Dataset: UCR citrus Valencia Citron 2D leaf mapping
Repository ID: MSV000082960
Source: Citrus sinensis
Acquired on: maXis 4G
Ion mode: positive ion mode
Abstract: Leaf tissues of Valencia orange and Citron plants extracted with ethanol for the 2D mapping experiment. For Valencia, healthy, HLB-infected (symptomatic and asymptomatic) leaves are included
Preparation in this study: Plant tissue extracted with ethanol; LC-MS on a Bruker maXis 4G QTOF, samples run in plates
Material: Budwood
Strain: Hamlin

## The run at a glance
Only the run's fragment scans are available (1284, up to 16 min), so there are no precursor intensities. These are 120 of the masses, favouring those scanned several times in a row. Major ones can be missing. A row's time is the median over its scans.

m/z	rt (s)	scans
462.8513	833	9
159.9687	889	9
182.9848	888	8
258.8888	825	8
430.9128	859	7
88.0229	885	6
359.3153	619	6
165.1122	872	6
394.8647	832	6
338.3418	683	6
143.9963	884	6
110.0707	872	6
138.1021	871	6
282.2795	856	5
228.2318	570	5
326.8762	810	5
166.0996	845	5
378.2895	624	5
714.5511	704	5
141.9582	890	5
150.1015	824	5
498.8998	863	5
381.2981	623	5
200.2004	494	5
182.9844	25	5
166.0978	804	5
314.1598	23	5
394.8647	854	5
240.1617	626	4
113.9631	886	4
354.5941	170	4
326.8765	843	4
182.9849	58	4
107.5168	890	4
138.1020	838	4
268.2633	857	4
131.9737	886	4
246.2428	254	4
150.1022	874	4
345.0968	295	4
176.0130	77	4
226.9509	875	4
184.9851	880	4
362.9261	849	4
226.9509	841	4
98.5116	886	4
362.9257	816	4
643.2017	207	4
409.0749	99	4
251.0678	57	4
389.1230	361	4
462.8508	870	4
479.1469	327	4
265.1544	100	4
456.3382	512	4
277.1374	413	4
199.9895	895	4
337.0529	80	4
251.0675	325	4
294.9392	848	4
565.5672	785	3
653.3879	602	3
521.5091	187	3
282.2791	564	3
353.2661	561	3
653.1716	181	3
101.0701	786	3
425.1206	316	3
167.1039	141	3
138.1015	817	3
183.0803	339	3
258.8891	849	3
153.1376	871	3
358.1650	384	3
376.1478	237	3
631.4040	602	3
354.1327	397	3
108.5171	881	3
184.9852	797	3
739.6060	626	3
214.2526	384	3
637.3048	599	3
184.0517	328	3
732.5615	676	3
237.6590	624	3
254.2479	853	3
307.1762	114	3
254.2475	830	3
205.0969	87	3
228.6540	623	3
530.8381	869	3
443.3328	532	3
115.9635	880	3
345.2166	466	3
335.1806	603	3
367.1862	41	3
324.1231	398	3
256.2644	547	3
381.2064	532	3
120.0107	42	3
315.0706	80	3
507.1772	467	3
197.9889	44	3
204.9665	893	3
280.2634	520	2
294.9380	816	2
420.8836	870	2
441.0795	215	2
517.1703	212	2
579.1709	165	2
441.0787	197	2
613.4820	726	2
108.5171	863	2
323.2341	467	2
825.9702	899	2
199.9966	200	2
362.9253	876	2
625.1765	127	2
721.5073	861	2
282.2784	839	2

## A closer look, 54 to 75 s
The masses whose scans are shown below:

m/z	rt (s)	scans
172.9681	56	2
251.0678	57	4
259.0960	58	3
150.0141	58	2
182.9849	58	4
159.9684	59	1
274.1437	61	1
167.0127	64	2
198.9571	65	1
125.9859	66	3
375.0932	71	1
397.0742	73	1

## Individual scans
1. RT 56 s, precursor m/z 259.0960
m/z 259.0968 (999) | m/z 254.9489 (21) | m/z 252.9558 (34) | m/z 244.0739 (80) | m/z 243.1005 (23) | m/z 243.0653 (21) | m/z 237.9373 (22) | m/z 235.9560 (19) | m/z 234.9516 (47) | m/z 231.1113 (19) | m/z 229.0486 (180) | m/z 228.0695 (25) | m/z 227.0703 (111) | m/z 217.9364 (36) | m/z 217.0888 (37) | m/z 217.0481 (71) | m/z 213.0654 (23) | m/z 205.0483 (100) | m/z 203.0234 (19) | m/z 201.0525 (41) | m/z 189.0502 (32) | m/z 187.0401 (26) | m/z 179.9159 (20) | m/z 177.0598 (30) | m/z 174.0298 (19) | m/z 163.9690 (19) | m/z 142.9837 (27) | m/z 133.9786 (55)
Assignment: Composition C15H15O4+; not identified further.

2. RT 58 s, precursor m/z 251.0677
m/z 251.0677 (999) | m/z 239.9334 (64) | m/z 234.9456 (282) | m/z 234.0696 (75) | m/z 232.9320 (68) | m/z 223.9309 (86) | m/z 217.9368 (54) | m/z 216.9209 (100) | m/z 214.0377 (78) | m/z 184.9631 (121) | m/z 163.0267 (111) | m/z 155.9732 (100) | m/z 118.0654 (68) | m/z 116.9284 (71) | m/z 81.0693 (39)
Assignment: Composition C14H12NaO3+; not identified further. Another ion of the same compound would help confirm this.

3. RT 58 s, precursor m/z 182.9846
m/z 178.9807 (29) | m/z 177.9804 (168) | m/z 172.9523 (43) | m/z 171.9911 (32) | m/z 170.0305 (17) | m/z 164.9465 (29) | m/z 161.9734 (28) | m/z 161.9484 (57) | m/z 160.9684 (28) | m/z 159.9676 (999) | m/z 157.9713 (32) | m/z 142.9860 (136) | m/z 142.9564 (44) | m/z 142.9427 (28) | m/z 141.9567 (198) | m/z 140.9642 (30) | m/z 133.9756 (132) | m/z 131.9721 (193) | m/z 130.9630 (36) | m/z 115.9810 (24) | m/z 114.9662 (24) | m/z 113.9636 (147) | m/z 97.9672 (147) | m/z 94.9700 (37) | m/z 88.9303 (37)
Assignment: Reads as inorganic or metal-containing ion.

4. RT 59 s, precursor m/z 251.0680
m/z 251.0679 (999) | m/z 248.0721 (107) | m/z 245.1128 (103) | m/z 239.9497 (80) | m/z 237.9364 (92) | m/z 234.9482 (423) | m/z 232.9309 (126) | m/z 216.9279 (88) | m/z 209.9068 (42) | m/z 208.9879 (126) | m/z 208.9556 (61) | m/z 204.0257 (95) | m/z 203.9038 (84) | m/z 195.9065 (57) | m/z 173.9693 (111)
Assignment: Best ion formula, uncertain: C14H12NaO3+. Another ion of the same compound would help confirm this.

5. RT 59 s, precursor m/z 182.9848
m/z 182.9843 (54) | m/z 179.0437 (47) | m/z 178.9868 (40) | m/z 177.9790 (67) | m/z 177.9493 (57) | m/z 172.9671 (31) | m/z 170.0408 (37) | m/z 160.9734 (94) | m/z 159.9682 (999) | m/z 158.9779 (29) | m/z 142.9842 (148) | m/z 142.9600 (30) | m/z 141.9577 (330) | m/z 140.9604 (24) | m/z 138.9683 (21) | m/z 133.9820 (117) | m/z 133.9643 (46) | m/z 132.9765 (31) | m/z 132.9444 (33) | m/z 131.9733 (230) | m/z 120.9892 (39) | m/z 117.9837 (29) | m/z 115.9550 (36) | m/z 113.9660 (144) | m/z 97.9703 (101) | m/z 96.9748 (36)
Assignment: Reads as inorganic or metal-containing ion.

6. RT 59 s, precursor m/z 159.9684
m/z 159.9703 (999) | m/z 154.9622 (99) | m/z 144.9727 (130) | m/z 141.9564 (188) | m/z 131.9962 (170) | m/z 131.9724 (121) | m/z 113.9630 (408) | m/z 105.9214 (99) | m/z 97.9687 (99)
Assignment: Reads as inorganic or metal-containing ion.

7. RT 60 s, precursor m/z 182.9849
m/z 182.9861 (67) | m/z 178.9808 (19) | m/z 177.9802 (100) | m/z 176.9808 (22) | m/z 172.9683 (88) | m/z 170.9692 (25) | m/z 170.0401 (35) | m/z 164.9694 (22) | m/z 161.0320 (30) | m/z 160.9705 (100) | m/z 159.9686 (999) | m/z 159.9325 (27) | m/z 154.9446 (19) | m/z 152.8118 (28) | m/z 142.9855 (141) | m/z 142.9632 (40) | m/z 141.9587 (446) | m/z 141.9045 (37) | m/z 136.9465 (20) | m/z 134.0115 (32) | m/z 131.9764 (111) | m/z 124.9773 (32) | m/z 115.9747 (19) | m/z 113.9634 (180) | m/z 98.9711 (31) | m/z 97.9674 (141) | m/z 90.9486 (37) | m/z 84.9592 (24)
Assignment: Reads as inorganic or metal-containing ion.

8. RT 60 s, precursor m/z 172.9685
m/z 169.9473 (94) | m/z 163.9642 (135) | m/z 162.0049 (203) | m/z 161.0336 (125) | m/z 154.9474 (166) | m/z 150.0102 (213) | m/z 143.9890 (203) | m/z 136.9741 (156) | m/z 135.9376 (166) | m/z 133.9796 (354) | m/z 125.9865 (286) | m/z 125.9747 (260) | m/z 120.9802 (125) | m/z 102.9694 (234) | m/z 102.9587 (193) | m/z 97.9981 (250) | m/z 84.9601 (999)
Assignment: Reads as inorganic or metal-containing ion.

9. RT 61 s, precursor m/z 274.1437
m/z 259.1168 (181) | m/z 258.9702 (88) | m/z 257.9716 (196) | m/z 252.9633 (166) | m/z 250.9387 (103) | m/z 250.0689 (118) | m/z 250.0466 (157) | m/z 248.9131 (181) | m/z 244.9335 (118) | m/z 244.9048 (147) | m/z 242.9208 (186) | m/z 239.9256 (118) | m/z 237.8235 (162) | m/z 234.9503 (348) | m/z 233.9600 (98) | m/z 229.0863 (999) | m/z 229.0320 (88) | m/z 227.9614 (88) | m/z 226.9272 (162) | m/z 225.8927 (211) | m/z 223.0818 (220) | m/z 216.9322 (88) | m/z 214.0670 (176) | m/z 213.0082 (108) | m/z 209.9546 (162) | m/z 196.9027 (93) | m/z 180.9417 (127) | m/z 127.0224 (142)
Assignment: Best ion formula, uncertain: C16H20NO3+. This scan alone may not settle the call. Much of the strong signal is not assigned to this ion.

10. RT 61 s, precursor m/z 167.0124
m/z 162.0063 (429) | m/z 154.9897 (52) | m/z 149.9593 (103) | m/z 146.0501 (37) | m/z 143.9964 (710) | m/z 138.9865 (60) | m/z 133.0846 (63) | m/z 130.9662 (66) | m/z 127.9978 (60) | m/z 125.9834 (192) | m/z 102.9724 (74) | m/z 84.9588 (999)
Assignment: Reads as inorganic or metal-containing ion.

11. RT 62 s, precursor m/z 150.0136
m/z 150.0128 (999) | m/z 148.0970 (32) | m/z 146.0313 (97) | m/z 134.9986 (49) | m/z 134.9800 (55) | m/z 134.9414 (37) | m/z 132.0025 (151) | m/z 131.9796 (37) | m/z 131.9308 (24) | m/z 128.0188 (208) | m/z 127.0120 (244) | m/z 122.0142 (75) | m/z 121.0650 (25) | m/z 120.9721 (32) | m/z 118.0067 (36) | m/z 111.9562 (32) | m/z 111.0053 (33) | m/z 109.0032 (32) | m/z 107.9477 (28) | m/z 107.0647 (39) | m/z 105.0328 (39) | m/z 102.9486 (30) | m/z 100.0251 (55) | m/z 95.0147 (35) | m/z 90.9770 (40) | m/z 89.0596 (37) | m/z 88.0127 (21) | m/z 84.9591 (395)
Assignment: Mass differences fit H2O to 132.0025. Formula: undetermined. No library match.

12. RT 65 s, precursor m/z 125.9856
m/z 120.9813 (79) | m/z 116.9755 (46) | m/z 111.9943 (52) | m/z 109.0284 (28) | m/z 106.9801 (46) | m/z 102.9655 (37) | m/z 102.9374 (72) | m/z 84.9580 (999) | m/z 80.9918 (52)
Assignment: Probably not a sample metabolite as such: calcium adduct ion, CaC3H4NO2+.

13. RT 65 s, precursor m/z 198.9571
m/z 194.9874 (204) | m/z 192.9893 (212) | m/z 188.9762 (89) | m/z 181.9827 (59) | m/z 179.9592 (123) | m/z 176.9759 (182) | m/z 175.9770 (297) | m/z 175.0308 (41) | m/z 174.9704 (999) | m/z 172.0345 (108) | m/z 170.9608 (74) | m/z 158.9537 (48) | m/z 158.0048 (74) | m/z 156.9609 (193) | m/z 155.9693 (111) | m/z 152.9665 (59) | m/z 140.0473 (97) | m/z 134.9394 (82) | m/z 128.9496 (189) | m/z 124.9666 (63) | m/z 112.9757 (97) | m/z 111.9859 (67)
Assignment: Reads as inorganic or metal-containing ion.

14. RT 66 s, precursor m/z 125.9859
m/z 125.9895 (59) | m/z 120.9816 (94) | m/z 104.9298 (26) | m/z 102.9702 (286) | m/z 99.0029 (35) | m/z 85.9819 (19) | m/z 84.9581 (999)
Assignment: Probably not a sample metabolite as such: calcium adduct ion, CaC3H4NO2+.

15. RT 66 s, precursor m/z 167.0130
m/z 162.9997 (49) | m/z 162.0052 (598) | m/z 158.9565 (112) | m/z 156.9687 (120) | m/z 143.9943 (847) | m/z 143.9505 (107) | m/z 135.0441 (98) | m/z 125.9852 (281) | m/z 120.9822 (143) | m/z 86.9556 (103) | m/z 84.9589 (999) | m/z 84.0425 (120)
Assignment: Reads as inorganic or metal-containing ion.

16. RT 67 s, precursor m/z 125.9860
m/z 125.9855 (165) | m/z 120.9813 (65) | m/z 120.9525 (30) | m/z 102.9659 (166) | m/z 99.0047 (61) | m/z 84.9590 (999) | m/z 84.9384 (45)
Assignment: Probably not a sample metabolite as such: calcium adduct ion, CaC3H4NO2+.

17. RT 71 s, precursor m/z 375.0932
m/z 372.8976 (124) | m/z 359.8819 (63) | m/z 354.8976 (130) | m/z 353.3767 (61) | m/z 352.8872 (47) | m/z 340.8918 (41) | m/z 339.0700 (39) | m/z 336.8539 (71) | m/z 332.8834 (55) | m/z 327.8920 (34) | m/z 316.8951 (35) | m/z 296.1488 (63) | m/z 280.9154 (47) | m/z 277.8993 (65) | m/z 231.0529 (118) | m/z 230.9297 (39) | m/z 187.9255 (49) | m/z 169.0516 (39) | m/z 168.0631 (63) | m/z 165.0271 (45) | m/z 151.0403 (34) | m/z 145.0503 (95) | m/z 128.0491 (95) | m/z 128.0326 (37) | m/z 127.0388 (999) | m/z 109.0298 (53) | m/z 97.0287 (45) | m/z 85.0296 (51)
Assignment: Formula: undetermined. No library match.

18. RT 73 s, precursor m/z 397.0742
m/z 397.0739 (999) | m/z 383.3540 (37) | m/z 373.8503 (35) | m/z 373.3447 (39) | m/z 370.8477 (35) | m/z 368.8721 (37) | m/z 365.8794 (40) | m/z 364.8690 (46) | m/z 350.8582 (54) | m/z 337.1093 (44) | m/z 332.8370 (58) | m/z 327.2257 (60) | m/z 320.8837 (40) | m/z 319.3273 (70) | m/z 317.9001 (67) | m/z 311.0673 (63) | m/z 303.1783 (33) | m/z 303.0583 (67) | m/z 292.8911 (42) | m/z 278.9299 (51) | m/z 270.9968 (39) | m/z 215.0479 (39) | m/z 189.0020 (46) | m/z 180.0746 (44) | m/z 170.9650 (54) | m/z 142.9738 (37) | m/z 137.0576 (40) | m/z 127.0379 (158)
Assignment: Best ion formula, uncertain: C15H18NaO11+. This scan alone may not settle the call.

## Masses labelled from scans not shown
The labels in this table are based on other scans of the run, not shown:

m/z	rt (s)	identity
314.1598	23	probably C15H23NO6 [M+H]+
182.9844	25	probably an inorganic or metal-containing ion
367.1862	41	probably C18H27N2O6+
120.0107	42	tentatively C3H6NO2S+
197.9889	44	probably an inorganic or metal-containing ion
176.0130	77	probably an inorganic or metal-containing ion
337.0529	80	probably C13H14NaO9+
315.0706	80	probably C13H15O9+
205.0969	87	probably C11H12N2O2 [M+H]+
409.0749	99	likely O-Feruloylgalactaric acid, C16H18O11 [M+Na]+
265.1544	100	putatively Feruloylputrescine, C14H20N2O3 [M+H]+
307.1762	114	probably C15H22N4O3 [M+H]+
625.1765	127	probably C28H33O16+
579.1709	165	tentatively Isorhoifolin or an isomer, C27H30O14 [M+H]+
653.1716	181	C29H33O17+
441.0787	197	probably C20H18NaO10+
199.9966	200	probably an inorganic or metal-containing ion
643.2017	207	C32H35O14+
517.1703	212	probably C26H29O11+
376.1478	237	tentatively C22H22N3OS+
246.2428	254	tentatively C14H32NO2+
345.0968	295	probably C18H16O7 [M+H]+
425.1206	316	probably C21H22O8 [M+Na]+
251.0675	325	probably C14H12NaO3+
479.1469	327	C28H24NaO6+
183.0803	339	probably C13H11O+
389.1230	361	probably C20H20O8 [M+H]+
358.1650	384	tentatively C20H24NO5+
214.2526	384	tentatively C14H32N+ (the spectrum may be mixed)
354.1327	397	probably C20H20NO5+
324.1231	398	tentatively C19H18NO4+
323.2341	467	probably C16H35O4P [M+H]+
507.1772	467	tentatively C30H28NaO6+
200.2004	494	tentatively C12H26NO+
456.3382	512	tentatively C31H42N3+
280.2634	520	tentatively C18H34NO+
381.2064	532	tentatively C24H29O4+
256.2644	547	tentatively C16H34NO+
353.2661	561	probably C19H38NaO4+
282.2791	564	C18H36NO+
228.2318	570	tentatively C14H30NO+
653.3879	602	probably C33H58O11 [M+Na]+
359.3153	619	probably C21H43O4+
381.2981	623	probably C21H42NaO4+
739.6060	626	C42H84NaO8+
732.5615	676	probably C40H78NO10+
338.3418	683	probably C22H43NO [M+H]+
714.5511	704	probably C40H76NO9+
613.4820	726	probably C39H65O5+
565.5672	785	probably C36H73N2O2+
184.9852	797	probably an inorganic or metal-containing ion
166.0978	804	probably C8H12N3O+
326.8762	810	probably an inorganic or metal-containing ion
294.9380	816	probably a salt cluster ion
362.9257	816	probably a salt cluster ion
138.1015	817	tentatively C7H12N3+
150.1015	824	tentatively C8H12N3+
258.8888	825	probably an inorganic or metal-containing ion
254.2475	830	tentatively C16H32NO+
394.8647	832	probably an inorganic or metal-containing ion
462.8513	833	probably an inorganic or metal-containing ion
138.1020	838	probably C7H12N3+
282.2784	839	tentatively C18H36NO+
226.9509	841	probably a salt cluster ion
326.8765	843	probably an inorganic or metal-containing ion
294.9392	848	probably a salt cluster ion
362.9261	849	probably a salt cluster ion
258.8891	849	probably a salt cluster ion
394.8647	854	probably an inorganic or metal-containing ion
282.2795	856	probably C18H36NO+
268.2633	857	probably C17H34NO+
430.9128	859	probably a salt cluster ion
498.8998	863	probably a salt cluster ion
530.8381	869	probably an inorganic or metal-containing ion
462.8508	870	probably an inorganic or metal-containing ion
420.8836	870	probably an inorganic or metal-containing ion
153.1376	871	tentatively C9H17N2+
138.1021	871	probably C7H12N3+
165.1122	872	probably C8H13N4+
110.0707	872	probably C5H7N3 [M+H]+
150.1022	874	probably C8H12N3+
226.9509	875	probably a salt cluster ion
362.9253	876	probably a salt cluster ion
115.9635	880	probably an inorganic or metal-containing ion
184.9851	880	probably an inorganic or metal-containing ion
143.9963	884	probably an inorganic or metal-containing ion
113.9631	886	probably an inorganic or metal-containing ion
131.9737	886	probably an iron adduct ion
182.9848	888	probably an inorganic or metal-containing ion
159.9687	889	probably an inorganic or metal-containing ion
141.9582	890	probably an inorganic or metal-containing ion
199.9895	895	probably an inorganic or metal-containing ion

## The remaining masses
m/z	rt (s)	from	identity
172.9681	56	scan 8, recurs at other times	probably an inorganic or metal-containing ion (perhaps background, or a peak's tail)
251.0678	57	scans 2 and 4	probably C14H12NaO3+
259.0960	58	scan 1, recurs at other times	probably C15H15O4+ (perhaps background, or a peak's tail)
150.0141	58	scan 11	unknown
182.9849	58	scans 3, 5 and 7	probably an inorganic or metal-containing ion
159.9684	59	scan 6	probably an inorganic or metal-containing ion
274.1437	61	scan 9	tentatively C16H20NO3+ (the spectrum may be mixed)
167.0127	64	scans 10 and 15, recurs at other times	probably an inorganic or metal-containing ion (perhaps background, or a peak's tail)
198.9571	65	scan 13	probably an inorganic or metal-containing ion
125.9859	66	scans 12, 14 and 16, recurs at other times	probably a calcium adduct ion (perhaps background, or a peak's tail)
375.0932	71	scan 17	unknown
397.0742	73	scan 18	tentatively C15H18NaO11+
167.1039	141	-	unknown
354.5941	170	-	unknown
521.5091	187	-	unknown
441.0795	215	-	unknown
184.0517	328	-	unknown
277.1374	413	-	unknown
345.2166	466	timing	probably [M+Na]+ of the molecule that gives 323.2341 (C16H35O4P)
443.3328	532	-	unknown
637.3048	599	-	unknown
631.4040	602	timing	probably [M+H]+ of the molecule that gives 653.3879 (C33H58O11)
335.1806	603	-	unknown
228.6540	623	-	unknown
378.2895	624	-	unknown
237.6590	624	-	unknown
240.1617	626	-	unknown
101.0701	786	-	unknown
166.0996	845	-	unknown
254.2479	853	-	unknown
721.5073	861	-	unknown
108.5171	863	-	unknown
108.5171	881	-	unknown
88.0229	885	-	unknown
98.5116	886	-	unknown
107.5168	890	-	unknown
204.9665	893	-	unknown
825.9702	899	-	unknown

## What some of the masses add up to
- At 467 s, 2 masses probably come from one molecule, C16H35O4P: 323.2341 [M+H]+ and 345.2166 [M+Na]+.
- At 602 s, 2 masses probably come from one molecule, C33H58O11: 653.3879 [M+Na]+ and 631.4040 [M+H]+.